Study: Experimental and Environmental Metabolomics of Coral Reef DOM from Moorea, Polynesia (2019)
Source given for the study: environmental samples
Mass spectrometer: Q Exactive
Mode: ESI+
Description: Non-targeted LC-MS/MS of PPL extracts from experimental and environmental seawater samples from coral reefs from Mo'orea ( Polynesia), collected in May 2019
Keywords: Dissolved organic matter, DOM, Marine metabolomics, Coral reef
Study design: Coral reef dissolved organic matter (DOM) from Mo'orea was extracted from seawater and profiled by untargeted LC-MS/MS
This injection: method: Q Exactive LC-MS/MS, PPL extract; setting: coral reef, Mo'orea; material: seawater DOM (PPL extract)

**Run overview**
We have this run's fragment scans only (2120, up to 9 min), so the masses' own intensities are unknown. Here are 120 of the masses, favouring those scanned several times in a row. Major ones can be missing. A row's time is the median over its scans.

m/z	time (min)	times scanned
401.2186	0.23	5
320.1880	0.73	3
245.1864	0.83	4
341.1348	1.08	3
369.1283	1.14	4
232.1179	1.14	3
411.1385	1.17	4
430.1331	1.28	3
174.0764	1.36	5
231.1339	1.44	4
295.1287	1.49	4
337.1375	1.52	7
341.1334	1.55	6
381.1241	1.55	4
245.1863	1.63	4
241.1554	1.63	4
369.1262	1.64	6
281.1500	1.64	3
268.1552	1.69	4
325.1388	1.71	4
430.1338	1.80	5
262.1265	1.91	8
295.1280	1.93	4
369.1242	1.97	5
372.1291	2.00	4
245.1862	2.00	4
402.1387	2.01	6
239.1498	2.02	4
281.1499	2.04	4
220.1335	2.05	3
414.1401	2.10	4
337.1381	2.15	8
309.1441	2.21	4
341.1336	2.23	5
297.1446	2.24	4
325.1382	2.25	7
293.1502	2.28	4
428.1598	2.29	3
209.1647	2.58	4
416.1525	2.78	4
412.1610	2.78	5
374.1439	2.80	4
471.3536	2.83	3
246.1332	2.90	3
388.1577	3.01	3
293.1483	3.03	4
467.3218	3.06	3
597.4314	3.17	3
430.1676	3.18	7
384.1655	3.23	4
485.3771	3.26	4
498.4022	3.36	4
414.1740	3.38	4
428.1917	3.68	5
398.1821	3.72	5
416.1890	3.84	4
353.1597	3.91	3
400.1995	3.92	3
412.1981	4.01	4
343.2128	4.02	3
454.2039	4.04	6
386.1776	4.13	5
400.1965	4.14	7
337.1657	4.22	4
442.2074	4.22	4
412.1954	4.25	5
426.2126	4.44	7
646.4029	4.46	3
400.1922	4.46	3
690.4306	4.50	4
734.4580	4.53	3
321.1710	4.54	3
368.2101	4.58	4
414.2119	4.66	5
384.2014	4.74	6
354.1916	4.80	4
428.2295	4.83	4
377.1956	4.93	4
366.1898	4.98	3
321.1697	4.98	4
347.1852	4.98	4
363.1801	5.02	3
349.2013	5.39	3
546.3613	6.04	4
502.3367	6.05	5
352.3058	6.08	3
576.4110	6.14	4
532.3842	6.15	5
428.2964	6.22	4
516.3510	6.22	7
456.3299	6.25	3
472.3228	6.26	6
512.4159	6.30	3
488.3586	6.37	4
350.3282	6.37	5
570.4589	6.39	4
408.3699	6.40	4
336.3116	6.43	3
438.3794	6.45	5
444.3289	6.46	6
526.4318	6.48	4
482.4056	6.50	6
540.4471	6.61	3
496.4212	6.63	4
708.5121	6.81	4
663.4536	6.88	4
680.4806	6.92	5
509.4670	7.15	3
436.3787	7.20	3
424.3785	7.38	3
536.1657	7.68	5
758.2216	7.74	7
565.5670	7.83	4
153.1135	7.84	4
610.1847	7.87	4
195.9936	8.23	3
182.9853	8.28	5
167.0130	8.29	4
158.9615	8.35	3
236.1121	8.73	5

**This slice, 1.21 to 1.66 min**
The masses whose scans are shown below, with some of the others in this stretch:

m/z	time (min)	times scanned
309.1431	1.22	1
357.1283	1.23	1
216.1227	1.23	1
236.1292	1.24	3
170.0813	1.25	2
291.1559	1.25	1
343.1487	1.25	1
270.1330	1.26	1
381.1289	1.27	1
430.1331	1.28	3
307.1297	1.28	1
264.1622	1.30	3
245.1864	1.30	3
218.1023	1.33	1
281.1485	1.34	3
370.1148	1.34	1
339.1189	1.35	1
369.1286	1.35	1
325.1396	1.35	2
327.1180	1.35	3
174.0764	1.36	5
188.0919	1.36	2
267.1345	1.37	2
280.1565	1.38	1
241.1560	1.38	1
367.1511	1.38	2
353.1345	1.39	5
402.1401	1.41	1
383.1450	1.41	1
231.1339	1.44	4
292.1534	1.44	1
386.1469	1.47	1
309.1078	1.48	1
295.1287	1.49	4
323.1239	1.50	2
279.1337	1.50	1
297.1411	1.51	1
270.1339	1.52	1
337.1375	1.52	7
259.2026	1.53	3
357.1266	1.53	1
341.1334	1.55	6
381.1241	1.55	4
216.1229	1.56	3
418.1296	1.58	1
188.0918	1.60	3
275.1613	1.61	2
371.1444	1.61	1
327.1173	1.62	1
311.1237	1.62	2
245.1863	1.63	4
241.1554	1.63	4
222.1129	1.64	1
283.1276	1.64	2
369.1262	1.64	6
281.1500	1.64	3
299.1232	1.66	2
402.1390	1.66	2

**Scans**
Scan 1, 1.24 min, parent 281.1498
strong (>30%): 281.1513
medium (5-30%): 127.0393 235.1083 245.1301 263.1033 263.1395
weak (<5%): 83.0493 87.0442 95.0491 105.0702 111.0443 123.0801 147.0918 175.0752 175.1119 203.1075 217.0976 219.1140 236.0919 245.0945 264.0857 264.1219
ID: Neutral losses: H2O to 263.1395, C2H7N to 236.0919, C2H6O to 235.1083. Small ions: 147.0918 C9H11N2+, 127.0393 C6H7O3+, 111.0443 C6H7O2+, 105.0702 C8H9+, 95.0491 C6H7O+, 87.0442 C4H7O2+, 83.0493 C5H7O+. No confident formula. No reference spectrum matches.

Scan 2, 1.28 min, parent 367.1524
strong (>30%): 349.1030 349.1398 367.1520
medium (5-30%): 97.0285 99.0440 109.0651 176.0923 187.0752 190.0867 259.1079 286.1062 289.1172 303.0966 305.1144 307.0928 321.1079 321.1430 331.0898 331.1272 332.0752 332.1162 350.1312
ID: Neutral losses: H2O + NH3 to 332.1162. Small ions: 109.0651 C7H9O+, 97.0285 C5H5O2+. No confident formula. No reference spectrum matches.

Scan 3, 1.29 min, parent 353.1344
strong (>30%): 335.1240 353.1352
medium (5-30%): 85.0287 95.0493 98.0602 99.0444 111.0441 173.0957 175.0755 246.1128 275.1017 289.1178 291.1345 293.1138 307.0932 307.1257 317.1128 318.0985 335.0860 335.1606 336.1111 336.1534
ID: Ion formula probably C16H21N2O7+. (p = 0.60).
Peak assignments: 353.1352 C16H21N2O7+ (precursor); 335.1240 C16H19N2O6+; 318.0985 C16H16NO6+; 317.1128 C16H17N2O5+; 307.0932 C14H15N2O6+; 293.1138 C14H17N2O5+; 291.1345 C15H19N2O4+; 289.1178 C15H17N2O4+; 275.1017 C14H15N2O4+; 246.1128 C14H16NO3+; 175.0755 C11H11O2+; 173.0957 C12H13O+; 111.0441 C6H7O2+; 99.0444 C5H7O2+; 98.0602 C5H8NO+; 95.0493 C6H7O+; 85.0287 C4H5O2+

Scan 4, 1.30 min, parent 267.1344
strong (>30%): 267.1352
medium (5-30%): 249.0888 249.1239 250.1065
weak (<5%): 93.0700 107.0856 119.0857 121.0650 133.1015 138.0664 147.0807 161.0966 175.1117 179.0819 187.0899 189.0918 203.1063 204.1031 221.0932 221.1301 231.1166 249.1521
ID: Ion formula probably C13H19N2O4+. (p = 0.89).
Peak assignments: 267.1352 C13H19N2O4+ (precursor); 250.1065 C13H16NO4+; 249.1239 C13H17N2O3+; 221.0932 C11H13N2O3+; 204.1031 C12H14NO2+; 189.0918 C12H13O2+; 179.0819 C9H11N2O2+; 175.1117 C12H15O+; 161.0966 C11H13O+; 147.0807 C10H11O+; 133.1015 C10H13+; 121.0650 C8H9O+; 119.0857 C9H11+; 107.0856 C8H11+; 93.0700 C7H9+

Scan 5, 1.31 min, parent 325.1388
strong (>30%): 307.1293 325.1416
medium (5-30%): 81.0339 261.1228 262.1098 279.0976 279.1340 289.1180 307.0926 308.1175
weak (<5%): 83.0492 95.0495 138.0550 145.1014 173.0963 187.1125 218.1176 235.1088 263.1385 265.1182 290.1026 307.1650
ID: Likely formula C15H20N2O6 ([M+H]+, ion C15H21N2O6+). (p = 0.73).
Peak assignments: 325.1416 C15H21N2O6+ (precursor); 307.1293 C15H19N2O5+; 290.1026 C15H16NO5+; 289.1180 C15H17N2O4+; 279.1340 C14H19N2O4+; 279.0976 C13H15N2O5+; 265.1182 C13H17N2O4+; 263.1385 C14H19N2O3+; 261.1228 C14H17N2O3+; 235.1088 C12H15N2O3+; 218.1176 C13H16NO2+; 187.1125 C13H15O+; 173.0963 C12H13O+; 145.1014 C11H13+; 138.0550 C7H8NO2+; 95.0495 C6H7O+; 83.0492 C5H7O+; 81.0339 C5H5O+

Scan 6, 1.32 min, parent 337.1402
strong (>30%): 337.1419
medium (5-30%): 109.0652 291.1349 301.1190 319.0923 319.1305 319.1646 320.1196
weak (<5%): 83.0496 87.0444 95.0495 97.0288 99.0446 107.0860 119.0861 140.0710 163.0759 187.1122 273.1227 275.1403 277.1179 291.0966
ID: Neutral losses: H2O to 319.1305, 2 H2O to 301.1190, CH2O2 to 291.1349. Small ions: 140.0710 C7H10NO2+, 119.0861 C9H11+, 109.0652 C7H9O+, 107.0860 C8H11+, 99.0446 C5H7O2+, 97.0288 C5H5O2+, 95.0495 C6H7O+, 87.0444 C4H7O2+, 83.0496 C5H7O+. No confident formula. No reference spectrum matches.

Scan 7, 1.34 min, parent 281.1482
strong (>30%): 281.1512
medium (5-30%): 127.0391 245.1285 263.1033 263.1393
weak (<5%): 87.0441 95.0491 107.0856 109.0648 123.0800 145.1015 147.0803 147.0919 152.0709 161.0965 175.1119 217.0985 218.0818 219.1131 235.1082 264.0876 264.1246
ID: Small ions: 152.0709 C8H10NO2+, 147.0919 C9H11N2+, 145.1015 C11H13+, 127.0391 C6H7O3+, 109.0648 C7H9O+, 107.0856 C8H11+, 95.0491 C6H7O+, 87.0441 C4H7O2+. No confident formula. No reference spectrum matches.

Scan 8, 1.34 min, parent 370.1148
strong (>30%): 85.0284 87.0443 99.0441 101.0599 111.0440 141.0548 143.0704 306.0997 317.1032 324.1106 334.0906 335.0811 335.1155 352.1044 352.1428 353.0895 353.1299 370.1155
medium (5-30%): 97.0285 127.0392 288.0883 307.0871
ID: Neutral losses: NH3 to 353.0895, H2O to 352.1044, CH2O2 to 324.1106, CH2O2 + H2O to 306.0997. Small ions: 143.0704 C7H11O3+, 141.0548 C7H9O3+, 127.0392 C6H7O3+, 101.0599 C5H9O2+, 99.0441 C5H7O2+, 97.0285 C5H5O2+, 87.0443 C4H7O2+, 85.0284 C4H5O2+. No confident formula. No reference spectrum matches.

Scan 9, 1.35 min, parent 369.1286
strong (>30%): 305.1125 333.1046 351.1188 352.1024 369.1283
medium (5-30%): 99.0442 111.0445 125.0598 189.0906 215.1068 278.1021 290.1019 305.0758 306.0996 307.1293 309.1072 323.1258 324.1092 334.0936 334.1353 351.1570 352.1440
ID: Neutral losses: NH3 to 352.1024, H2O to 351.1188, C2H4O2 to 309.1072, CH2O2 + H2O to 305.1125. Small ions: 125.0598 C7H9O2+, 111.0445 C6H7O2+, 99.0442 C5H7O2+. No confident formula. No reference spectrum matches.

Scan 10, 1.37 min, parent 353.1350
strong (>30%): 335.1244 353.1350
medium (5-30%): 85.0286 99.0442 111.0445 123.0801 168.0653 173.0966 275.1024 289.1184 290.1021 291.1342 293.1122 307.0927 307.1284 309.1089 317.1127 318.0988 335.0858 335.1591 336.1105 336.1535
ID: Ion formula probably C16H21N2O7+. (p = 0.60).
Peak assignments: 353.1350 C16H21N2O7+ (precursor); 335.1244 C16H19N2O6+; 318.0988 C16H16NO6+; 317.1127 C16H17N2O5+; 309.1089 C14H17N2O6+; 307.1284 C15H19N2O5+; 307.0927 C14H15N2O6+; 293.1122 C14H17N2O5+; 291.1342 C15H19N2O4+; 290.1021 C15H16NO5+; 289.1184 C15H17N2O4+; 275.1024 C14H15N2O4+; 173.0966 C12H13O+; 168.0653 C8H10NO3+; 123.0801 C8H11O+; 111.0445 C6H7O2+; 99.0442 C5H7O2+; 85.0286 C4H5O2+

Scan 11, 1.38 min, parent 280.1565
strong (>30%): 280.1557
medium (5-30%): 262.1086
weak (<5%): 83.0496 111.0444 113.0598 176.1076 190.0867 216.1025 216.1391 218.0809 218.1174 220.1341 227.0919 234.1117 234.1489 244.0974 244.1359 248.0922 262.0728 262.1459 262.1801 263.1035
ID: Neutral losses: H2O to 262.1459, 2 H2O to 244.1359. Small ions: 111.0444 C6H7O2+, 83.0496 C5H7O+. No confident formula. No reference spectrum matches.

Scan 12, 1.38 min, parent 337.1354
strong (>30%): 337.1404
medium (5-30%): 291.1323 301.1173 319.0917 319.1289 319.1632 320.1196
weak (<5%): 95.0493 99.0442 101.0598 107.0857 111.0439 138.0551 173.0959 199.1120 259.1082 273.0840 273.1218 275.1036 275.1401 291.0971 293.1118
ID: Small ions: 138.0551 C7H8NO2+, 107.0857 C8H11+, 101.0598 C5H9O2+, 99.0442 C5H7O2+, 95.0493 C6H7O+. No confident formula. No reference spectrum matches.

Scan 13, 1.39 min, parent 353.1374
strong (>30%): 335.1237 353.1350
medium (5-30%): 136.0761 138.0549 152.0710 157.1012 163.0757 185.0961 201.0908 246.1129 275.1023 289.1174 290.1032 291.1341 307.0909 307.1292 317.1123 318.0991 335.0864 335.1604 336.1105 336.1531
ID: Neutral losses: NH3 to 336.1105. Small ions: 157.1012 C12H13+, 152.0710 C8H10NO2+, 136.0761 C8H10NO+. No confident formula. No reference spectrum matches.

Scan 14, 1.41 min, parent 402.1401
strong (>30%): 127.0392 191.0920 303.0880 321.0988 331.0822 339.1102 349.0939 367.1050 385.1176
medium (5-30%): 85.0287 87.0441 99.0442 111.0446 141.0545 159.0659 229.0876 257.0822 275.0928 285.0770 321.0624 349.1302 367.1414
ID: Likely formula C17H20O10 ([M+NH4]+, ion C17H24NO10+). (p = 0.98).
Peak assignments: 331.0822 C17H15O7+; 303.0880 C16H15O6+; 285.0770 C16H13O5+; 275.0928 C15H15O5+; 257.0822 C15H13O4+; 191.0920 C8H15O5+; 159.0659 C7H11O4+; 141.0545 C7H9O3+; 127.0392 C6H7O3+; 111.0446 C6H7O2+; 99.0442 C5H7O2+; 87.0441 C4H7O2+; 85.0287 C4H5O2+

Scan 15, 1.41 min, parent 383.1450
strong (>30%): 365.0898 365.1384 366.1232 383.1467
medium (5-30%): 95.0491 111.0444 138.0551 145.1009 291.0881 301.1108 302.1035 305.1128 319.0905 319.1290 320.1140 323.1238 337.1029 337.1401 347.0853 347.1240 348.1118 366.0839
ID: Ion formula probably C17H23N2O8+. (p = 0.65).
Peak assignments: 383.1467 C17H23N2O8+ (precursor); 347.1240 C17H19N2O6+; 337.1401 C16H21N2O6+; 337.1029 C15H17N2O7+; 323.1238 C15H19N2O6+; 320.1140 C16H18NO6+; 319.1290 C16H19N2O5+; 305.1128 C15H17N2O5+; 302.1035 C16H16NO5+; 145.1009 C11H13+; 138.0551 C7H8NO2+; 111.0444 C6H7O2+; 95.0491 C6H7O+

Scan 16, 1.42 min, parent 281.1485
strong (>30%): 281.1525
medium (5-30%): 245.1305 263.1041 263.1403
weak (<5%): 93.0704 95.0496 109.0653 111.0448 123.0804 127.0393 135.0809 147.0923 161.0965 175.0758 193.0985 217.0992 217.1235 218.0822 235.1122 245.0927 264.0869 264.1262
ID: Small ions: 147.0923 C9H11N2+, 135.0809 C9H11O+, 127.0393 C6H7O3+, 123.0804 C8H11O+, 111.0448 C6H7O2+, 109.0653 C7H9O+, 95.0496 C6H7O+, 93.0704 C7H9+. No confident formula. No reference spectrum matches.

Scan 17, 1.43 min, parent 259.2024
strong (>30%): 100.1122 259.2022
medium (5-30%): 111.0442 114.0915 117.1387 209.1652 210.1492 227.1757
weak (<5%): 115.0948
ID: Tentatively 7-(6-aminohexylamino)-7-oxoheptanoic acid, NCCCCCCNC(=O)CCCCCC(=O)O or a related isomer (C13H26N2O3, [M+H]+). (p = 0.52). Class: Fatty Acyls.
Peak assignments: 259.2022 C13H27N2O3+ (precursor); 227.1757 C12H23N2O2+; 210.1492 C12H20NO2+; 209.1652 C12H21N2O+; 117.1387 C6H17N2+; 114.0915 C6H12NO+; 111.0442 C6H7O2+; 100.1122 C6H14N+

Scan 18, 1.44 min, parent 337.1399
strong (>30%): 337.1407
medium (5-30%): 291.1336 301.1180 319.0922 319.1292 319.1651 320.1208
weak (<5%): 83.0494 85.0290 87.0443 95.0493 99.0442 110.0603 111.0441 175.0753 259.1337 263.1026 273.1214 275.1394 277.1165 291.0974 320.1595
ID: Ion formula C16H21N2O6+; adduct and structure open. A better scan would help confirm this. (p = 0.92).
Peak assignments: 337.1407 C16H21N2O6+ (precursor); 319.1292 C16H19N2O5+; 301.1180 C16H17N2O4+; 291.1336 C15H19N2O4+; 291.0974 C14H15N2O5+; 275.1394 C15H19N2O3+; 273.1214 C12H19NO6+•; 263.1026 C13H15N2O4+; 175.0753 C11H11O2+; 111.0441 C6H7O2+; 110.0603 C6H8NO+; 99.0442 C5H7O2+; 95.0493 C6H7O+; 87.0443 C4H7O2+; 85.0290 C4H5O2+; 83.0494 C5H7O+

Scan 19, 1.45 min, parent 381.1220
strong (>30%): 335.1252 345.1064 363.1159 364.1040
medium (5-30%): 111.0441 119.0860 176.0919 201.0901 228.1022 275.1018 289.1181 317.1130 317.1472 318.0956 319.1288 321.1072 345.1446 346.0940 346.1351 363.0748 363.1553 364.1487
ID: Neutral losses: HCl to 345.1446. Small ions: 119.0860 C9H11+, 111.0441 C6H7O2+. No confident formula. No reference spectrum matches.

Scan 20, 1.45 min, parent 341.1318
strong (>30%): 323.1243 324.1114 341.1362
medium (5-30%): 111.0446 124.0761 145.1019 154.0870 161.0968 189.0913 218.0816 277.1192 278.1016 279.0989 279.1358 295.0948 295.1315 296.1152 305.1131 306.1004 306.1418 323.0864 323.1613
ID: Small ions: 154.0870 C8H12NO2+, 145.1019 C11H13+, 124.0761 C7H10NO+, 111.0446 C6H7O2+. No confident formula. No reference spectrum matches.

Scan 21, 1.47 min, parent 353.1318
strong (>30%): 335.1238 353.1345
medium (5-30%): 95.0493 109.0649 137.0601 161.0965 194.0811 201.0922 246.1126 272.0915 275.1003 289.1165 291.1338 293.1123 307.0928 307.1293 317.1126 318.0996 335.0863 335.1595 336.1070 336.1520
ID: Reads as metal adduct ion. (p = 0.63)

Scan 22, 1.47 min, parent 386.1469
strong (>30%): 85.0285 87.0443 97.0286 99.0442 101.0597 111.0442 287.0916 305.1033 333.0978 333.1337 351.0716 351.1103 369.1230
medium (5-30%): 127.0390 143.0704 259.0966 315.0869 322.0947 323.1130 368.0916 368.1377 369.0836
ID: Likely formula C17H20O9 ([M+NH4]+, ion C17H24NO9+). (p = 0.93).
Peak assignments: 333.0978 C17H17O7+; 323.1130 C16H19O7+; 315.0869 C17H15O6+; 305.1033 C16H17O6+; 287.0916 C16H15O5+; 259.0966 C15H15O4+; 143.0704 C7H11O3+; 127.0390 C6H7O3+; 111.0442 C6H7O2+; 101.0597 C5H9O2+; 99.0442 C5H7O2+; 97.0286 C5H5O2+; 87.0443 C4H7O2+; 85.0285 C4H5O2+

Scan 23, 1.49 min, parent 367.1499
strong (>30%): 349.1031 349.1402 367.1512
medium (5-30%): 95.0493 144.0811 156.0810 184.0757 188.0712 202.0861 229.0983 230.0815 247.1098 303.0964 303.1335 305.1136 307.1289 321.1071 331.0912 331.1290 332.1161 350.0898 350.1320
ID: Likely formula C17H22N2O7 ([M+H]+, ion C17H23N2O7+). (p = 0.95).
Peak assignments: 367.1512 C17H23N2O7+ (precursor); 349.1402 C17H21N2O6+; 331.1290 C17H19N2O5+; 321.1071 C15H17N2O6+; 307.1289 C15H19N2O5+; 305.1136 C15H17N2O5+; 303.1335 C16H19N2O4+; 303.0964 C15H15N2O5+; 230.0815 C13H12NO3+; 229.0983 C13H13N2O2+; 202.0861 C12H12NO2+; 188.0712 C11H10NO2+; 184.0757 C12H10NO+; 156.0810 C11H10N+; 144.0811 C10H10N+; 95.0493 C6H7O+

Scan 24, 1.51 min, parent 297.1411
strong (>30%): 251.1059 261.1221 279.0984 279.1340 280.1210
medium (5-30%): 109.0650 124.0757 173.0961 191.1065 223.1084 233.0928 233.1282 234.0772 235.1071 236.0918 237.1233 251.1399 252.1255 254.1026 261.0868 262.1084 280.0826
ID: Small ions: 124.0757 C7H10NO+, 109.0650 C7H9O+. No confident formula. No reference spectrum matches.

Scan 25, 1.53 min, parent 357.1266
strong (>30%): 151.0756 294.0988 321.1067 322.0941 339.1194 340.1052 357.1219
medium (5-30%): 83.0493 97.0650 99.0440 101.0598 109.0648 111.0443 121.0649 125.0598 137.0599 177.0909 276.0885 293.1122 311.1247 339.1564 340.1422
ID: Neutral losses: 2 H2O to 321.1067. Small ions: 125.0598 C7H9O2+, 121.0649 C8H9O+, 111.0443 C6H7O2+, 109.0648 C7H9O+, 101.0598 C5H9O2+, 99.0440 C5H7O2+, 97.0650 C6H9O+, 83.0493 C5H7O+. No confident formula. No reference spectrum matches.

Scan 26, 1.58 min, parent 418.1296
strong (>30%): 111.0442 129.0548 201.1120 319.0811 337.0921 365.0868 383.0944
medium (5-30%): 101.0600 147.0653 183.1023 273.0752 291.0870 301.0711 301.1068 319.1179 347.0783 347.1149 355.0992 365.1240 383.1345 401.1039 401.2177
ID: Neutral losses: NH3 to 401.1039. Small ions: 129.0548 C6H9O3+, 111.0442 C6H7O2+, 101.0600 C5H9O2+. No confident formula. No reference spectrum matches.

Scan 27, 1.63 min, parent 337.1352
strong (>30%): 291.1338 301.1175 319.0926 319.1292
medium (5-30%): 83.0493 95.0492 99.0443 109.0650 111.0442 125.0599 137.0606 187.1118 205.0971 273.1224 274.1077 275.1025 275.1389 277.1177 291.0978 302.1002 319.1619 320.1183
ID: Small ions: 125.0599 C7H9O2+, 111.0442 C6H7O2+, 109.0650 C7H9O+, 99.0443 C5H7O2+, 95.0492 C6H7O+, 83.0493 C5H7O+. No confident formula. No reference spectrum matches.

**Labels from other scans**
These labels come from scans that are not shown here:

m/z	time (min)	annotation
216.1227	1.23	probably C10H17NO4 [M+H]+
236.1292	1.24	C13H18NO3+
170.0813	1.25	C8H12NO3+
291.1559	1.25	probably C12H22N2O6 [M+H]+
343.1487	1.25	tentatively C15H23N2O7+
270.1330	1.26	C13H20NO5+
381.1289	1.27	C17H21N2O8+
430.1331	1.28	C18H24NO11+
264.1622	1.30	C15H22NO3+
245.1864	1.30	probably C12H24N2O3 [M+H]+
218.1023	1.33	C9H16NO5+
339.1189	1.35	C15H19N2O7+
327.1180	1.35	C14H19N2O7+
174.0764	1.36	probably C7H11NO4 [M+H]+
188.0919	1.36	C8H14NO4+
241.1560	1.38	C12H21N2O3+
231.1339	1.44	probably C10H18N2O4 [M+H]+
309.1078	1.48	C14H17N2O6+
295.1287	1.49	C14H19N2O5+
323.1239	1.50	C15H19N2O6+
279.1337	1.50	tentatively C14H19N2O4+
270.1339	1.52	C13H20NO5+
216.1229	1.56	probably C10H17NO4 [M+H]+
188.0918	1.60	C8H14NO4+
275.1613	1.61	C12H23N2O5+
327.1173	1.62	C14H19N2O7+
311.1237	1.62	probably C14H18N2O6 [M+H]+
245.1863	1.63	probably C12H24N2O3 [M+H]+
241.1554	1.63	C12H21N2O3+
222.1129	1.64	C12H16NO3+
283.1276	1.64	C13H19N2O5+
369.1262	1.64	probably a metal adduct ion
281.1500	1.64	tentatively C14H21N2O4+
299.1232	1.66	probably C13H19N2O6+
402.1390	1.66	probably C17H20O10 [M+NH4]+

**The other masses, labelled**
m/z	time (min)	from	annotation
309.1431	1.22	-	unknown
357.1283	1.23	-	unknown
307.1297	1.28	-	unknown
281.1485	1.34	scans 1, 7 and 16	unknown
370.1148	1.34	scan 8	unknown
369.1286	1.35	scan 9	unknown
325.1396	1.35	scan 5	probably C15H20N2O6 [M+H]+
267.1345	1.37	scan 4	tentatively C13H19N2O4+
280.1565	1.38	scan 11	unknown
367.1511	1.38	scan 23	probably C17H22N2O7 [M+H]+
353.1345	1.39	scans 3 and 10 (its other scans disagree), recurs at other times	tentatively C16H21N2O7+ (perhaps background, or a peak's tail)
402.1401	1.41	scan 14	probably C17H20O10 [M+NH4]+
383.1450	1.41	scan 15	tentatively C17H23N2O8+
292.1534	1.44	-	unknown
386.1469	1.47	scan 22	probably C17H20O9 [M+NH4]+
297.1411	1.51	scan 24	unknown
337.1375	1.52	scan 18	probably C16H21N2O6+
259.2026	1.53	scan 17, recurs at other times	tentatively 7-(6-aminohexylamino)-7-oxoheptanoic acid or an isomer, C13H26N2O3 [M+H]+, usually a lab contaminant (perhaps background, or a peak's tail)
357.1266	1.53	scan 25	unknown
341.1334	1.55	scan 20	unknown
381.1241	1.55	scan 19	unknown
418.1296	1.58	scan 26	unknown
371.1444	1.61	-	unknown